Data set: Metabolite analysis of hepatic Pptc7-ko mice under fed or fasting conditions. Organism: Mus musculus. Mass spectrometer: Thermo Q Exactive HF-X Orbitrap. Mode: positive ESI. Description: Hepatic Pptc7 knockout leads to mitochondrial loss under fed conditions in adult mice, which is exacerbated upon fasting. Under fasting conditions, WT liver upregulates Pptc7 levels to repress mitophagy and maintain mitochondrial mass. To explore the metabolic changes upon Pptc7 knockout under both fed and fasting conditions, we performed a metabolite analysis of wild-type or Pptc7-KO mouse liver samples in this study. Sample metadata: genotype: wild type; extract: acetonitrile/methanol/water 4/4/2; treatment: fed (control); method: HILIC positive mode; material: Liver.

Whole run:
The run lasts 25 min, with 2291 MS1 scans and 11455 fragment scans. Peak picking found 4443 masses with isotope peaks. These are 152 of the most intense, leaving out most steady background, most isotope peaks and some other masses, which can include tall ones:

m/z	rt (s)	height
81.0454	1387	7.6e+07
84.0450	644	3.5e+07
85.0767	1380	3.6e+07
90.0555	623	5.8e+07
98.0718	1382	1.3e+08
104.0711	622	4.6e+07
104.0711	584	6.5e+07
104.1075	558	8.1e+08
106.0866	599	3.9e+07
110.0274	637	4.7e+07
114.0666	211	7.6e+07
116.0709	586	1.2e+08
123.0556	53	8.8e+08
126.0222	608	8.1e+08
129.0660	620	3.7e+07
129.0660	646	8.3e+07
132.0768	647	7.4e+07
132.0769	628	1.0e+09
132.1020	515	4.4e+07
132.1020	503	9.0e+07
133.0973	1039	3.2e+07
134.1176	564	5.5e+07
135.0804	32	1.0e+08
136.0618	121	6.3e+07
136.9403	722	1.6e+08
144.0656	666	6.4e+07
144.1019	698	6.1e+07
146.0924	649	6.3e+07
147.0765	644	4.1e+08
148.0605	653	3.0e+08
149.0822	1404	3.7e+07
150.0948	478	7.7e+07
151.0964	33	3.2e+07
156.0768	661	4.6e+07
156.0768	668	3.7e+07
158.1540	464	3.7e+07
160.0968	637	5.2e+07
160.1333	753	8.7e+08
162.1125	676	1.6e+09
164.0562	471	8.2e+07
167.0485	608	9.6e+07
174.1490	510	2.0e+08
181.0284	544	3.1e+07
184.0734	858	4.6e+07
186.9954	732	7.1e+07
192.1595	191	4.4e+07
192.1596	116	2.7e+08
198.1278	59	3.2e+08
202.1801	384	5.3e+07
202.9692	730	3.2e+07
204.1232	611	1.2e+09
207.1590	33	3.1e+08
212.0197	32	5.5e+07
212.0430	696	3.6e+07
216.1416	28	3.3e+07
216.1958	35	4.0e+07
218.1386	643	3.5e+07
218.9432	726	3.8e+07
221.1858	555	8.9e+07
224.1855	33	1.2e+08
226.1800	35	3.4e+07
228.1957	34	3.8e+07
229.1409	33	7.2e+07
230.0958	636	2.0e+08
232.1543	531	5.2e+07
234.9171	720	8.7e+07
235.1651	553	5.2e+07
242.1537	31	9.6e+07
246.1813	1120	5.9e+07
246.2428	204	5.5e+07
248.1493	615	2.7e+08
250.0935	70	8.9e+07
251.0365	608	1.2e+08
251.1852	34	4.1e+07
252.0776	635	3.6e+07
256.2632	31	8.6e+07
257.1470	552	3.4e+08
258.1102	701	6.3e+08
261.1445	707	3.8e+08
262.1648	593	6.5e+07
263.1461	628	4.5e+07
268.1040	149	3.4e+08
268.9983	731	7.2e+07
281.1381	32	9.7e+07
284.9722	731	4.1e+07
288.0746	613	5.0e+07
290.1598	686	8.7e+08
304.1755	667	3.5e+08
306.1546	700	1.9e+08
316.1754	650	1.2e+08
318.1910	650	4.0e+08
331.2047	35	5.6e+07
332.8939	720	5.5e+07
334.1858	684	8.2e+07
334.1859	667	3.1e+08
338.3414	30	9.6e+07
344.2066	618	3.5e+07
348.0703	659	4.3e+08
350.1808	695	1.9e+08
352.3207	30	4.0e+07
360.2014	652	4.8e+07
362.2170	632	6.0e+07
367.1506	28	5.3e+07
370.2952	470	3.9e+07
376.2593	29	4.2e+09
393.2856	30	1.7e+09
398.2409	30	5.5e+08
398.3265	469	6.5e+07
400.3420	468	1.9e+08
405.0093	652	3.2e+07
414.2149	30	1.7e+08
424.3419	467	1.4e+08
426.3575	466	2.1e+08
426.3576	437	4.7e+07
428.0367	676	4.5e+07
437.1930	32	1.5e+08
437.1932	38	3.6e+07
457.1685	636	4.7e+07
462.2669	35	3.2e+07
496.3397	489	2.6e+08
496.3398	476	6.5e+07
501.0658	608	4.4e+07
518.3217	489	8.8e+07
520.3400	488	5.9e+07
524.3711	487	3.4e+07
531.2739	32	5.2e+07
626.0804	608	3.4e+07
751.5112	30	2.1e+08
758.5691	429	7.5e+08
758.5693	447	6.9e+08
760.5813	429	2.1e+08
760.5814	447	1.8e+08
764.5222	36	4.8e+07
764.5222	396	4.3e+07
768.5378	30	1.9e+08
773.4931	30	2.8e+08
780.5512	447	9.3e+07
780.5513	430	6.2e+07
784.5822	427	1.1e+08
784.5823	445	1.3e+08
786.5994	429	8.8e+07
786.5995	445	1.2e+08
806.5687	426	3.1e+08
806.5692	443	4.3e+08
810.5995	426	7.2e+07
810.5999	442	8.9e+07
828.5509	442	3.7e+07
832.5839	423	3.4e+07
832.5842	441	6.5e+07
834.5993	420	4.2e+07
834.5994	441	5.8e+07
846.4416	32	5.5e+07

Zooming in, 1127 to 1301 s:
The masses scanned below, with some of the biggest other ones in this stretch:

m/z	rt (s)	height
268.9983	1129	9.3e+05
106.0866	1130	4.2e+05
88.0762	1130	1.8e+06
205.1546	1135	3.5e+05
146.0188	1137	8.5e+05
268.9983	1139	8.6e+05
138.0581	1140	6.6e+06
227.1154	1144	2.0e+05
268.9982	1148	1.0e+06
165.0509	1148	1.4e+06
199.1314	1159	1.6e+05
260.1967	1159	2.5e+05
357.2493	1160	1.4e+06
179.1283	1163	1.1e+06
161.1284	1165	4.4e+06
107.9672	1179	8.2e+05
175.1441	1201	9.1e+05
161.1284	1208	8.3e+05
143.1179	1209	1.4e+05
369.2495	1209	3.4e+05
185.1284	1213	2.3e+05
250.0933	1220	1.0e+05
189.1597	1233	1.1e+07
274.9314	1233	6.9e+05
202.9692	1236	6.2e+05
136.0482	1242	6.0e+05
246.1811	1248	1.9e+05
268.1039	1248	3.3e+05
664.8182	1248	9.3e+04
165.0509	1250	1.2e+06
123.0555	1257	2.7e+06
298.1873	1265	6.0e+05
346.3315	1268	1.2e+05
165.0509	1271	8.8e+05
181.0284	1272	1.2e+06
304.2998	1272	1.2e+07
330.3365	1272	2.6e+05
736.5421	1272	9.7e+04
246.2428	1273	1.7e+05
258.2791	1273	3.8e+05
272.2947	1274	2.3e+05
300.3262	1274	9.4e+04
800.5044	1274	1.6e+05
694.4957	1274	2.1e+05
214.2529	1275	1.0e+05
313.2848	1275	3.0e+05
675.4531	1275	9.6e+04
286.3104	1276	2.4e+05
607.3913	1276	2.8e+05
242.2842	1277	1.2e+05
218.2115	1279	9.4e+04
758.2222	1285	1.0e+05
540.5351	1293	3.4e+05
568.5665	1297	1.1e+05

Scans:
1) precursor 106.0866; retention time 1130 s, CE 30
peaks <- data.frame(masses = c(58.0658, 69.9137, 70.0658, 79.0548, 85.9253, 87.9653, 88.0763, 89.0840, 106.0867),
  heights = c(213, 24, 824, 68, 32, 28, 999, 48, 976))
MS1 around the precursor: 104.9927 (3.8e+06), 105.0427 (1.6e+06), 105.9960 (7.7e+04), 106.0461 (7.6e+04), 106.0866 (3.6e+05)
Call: [M+H]+ of C4H11NO2; best candidate, uncertain: Diethanolamine, OCCNCCO.
Assigned peaks:
- 58.0658: C3H8N+ (CH4O2 lost)
- 70.0658: C4H8N+ (2 H2O lost)
- 88.0763: C4H10NO+ (H2O lost)
- 106.0867: C4H12NO2+ precursor
Possible structures for C4H11NO2 [M+H]+ (probability):
- Diethanolamine, OCCNCCO 0.61
- none of these 0.39

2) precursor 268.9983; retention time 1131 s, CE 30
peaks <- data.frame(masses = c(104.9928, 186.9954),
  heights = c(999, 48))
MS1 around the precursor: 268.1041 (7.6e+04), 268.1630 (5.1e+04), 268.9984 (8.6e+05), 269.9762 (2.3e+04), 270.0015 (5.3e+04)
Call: Likely salt cluster ion: C6H9O6Na4+.

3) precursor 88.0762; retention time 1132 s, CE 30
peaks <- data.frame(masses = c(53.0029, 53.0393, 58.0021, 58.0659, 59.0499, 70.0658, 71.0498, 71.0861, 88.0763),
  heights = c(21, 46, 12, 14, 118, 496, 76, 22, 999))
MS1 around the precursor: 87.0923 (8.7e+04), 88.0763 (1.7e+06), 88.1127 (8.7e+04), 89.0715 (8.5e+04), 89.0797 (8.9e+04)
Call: Ion C4H10NO+, likely [M+H]+ of C4H9NO; structure open.
Assigned peaks:
- 53.0393: C4H5+ (H2O + NH3 lost)
- 59.0499: C3H7O+ (CH3N lost)
- 70.0658: C4H8N+ (H2O lost)
- 71.0498: C4H7O+ (NH3 lost)
- 88.0763: C4H10NO+ precursor
Possible structures for C4H9NO [M+H]+ (probability):
- 3-aminobut-3-en-2-ol, C=C(N)C(C)O 0.12
- 1-aminobut-3-en-1-ol, C=CCC(N)O 0.04
- 2-methylazetidin-2-ol, CC1(O)CCN1 0.04
- none of these 0.80

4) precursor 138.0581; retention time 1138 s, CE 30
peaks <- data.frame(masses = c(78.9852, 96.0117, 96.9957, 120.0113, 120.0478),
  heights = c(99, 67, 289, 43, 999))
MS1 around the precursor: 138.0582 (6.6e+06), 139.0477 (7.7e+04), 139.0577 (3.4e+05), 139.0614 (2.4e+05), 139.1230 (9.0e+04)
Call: Losses from the precursor: H2O to 120.0478. Formula candidates: C4H12NO2S+ 0.82. If right, neutral C4H11NO2S, [M+H]+. If C4H12NO2S+: assigned product ions: 120.0478 C4H10NOS+, 96.0117 CH6NO2S+, 78.9852 CH3O2S+. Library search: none.

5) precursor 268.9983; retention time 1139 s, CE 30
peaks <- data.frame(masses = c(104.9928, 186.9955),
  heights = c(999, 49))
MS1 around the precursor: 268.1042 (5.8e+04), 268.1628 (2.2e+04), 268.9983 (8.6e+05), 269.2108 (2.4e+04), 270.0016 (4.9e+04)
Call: Likely salt cluster ion: C6H9O6Na4+.

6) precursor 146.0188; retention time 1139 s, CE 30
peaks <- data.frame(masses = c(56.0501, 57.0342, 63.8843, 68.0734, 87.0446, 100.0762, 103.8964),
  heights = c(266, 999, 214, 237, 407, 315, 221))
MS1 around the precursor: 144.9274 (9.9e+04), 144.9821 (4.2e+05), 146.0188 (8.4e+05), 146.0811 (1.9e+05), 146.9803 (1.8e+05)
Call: Formula: undetermined. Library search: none.

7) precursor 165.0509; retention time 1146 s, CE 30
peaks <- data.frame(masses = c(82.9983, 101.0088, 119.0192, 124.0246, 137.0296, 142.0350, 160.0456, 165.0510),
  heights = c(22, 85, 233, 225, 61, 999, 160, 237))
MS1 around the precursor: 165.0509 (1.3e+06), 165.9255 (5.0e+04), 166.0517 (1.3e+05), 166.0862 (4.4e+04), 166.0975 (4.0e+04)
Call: Likely magnesium adduct ion: MgC6H9N2O2+.

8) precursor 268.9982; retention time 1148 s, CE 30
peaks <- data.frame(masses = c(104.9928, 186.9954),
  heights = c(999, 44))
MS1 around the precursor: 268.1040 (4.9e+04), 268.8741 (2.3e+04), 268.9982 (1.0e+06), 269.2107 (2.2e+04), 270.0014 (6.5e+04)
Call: Likely salt cluster ion: C6H9O6Na4+.

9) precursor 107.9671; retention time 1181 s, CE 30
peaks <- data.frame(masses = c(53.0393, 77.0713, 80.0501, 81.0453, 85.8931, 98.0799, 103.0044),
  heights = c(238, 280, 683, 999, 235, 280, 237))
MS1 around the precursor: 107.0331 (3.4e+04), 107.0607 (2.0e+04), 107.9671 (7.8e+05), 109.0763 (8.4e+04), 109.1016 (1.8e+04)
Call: Formula: undetermined. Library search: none.

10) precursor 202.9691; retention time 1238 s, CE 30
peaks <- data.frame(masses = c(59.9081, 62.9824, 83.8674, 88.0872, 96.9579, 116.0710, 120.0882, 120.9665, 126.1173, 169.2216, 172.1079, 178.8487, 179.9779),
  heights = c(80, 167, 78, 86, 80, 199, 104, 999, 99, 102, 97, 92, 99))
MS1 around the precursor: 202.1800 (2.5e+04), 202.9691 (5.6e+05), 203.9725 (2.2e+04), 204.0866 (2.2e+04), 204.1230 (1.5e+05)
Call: Likely inorganic or metal-containing ion.

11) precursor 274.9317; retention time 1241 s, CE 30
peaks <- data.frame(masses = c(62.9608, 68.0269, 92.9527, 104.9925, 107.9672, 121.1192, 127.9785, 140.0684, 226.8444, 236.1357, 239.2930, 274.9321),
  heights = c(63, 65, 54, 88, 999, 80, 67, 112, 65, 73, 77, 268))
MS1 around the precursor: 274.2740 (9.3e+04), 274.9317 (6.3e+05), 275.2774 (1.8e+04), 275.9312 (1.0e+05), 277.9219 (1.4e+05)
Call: Likely inorganic or metal-containing ion. A better scan would help confirm this.

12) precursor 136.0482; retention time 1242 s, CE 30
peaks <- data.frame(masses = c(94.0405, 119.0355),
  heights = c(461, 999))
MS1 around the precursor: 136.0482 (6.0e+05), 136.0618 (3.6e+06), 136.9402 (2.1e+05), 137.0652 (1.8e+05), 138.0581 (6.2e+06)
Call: Ion formula C4H7N3NaO+; adduct and structure open. This ion alone may not settle the call. The spectrum may be mixed.

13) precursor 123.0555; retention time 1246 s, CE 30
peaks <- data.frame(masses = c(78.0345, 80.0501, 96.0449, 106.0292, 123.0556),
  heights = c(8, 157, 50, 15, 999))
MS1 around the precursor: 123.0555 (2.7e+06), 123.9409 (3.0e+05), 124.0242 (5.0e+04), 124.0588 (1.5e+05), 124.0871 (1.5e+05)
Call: [M+H]+ of C6H6N2O; best candidate, uncertain: Nicotinamide, NC(=O)c1cccnc1. Likely class: Pyridines and derivatives.
Assigned peaks:
- 78.0345: C5H4N+ (CH3NO lost)
- 80.0501: C5H6N+ (HNCO lost)
- 96.0449: C5H6NO+ (HCN lost)
- 106.0292: C6H4NO+ (NH3 lost)
- 123.0556: C6H7N2O+ precursor
Possible structures for C6H6N2O [M+H]+ (probability):
- Nicotinamide, NC(=O)c1cccnc1 0.65
- none of these 0.35

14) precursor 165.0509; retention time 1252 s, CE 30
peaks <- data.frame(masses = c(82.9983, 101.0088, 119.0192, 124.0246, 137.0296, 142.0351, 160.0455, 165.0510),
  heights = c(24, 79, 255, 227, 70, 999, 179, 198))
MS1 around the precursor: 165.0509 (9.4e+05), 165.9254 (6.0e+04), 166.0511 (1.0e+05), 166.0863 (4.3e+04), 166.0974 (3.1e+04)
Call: Likely magnesium adduct ion: MgC6H9N2O2+.

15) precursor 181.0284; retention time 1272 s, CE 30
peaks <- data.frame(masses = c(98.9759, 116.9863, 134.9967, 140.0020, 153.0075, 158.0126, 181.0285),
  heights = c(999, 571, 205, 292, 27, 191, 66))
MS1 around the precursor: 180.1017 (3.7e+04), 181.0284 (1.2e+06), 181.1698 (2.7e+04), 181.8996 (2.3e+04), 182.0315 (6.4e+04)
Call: Likely calcium adduct ion: CaC6H9N2O2+.

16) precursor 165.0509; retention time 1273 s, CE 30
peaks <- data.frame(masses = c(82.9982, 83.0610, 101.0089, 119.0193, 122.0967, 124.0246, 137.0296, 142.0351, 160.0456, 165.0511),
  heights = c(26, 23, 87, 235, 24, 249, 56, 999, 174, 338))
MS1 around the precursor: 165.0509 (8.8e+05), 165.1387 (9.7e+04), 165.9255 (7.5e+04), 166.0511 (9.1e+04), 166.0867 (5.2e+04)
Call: Likely magnesium adduct ion: MgC6H9N2O2+.

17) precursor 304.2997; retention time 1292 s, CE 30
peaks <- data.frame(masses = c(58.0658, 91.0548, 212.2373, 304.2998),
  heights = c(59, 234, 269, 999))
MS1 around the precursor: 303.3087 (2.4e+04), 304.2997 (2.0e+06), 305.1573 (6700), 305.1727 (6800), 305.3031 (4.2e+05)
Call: [M]+ of C21H38N: Benzododecinium, CCCCCCCCCCCC[N+](C)(C)Cc1ccccc1, or an isomer much like it. Likely class: Benzene and substituted derivatives.
Assigned peaks:
- 58.0658: C3H8N+
- 91.0548: C7H7+
- 212.2373: C14H30N+ (C7H8 lost)
- 304.2998: C21H38N+ precursor
Possible structures for C21H38N [M]+ (probability):
- Benzododecinium, CCCCCCCCCCCC[N+](C)(C)Cc1ccccc1 0.48
- none of these 0.52

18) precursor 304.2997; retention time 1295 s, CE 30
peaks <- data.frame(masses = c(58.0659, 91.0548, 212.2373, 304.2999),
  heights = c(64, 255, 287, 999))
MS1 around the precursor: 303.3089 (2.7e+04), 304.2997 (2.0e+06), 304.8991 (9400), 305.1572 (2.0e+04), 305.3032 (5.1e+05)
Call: [M]+ of C21H38N: Benzododecinium, CCCCCCCCCCCC[N+](C)(C)Cc1ccccc1, or an isomer much like it. Likely class: Benzene and substituted derivatives.
Assigned peaks:
- 58.0659: C3H8N+
- 91.0548: C7H7+
- 212.2373: C14H30N+ (C7H8 lost)
- 304.2999: C21H38N+ precursor
Possible structures for C21H38N [M]+ (probability):
- Benzododecinium, CCCCCCCCCCCC[N+](C)(C)Cc1ccccc1 0.48
- none of these 0.52

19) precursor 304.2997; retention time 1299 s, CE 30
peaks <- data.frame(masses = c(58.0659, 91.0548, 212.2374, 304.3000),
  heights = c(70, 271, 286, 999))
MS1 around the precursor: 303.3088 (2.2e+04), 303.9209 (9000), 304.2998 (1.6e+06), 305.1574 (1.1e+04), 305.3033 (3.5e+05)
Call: [M]+ of C21H38N: Benzododecinium, CCCCCCCCCCCC[N+](C)(C)Cc1ccccc1, or an isomer much like it. Likely class: Benzene and substituted derivatives.
Assigned peaks:
- 58.0659: C3H8N+
- 91.0548: C7H7+
- 212.2374: C14H30N+ (C7H8 lost)
- 304.3000: C21H38N+ precursor
Possible structures for C21H38N [M]+ (probability):
- Benzododecinium, CCCCCCCCCCCC[N+](C)(C)Cc1ccccc1 0.48
- none of these 0.52

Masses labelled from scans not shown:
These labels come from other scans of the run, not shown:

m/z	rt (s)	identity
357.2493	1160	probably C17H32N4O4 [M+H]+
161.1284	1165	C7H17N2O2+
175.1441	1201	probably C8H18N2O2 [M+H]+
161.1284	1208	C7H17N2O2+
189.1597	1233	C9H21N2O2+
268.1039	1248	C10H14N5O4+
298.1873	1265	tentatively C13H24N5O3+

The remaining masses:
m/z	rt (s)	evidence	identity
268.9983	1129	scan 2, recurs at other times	probably a salt cluster ion (perhaps background, or a peak's tail)
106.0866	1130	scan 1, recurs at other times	tentatively Diethanolamine, C4H11NO2 [M+H]+, usually a lab contaminant (perhaps background, or a peak's tail)
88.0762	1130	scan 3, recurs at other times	probably C4H9NO [M+H]+ (perhaps background, or a peak's tail)
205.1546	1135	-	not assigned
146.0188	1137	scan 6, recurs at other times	not assigned (perhaps background, or a peak's tail)
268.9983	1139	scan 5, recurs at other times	probably a salt cluster ion (perhaps background, or a peak's tail)
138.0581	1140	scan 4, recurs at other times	not assigned (perhaps background, or a peak's tail)
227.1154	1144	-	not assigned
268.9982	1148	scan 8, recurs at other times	probably a salt cluster ion (perhaps background, or a peak's tail)
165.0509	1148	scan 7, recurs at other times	probably a magnesium adduct ion (perhaps background, or a peak's tail)
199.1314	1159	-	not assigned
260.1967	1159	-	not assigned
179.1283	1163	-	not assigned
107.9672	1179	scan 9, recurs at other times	not assigned (perhaps background, or a peak's tail)
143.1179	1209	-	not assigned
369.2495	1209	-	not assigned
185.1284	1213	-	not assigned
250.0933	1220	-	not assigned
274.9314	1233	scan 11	probably an inorganic or metal-containing ion
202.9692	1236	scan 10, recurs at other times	probably an inorganic or metal-containing ion (perhaps background, or a peak's tail)
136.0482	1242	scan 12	probably C4H7N3NaO+ (the spectrum may be mixed)
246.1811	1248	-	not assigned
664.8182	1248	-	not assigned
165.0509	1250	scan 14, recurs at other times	probably a magnesium adduct ion (perhaps background, or a peak's tail)
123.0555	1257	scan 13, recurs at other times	tentatively Nicotinamide, C6H6N2O [M+H]+ (perhaps background, or a peak's tail)
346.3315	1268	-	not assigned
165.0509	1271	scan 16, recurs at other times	probably a magnesium adduct ion (perhaps background, or a peak's tail)
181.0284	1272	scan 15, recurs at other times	probably a calcium adduct ion (perhaps background, or a peak's tail)
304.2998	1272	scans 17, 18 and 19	Benzododecinium or an isomer, C21H38N [M]+, usually a lab contaminant
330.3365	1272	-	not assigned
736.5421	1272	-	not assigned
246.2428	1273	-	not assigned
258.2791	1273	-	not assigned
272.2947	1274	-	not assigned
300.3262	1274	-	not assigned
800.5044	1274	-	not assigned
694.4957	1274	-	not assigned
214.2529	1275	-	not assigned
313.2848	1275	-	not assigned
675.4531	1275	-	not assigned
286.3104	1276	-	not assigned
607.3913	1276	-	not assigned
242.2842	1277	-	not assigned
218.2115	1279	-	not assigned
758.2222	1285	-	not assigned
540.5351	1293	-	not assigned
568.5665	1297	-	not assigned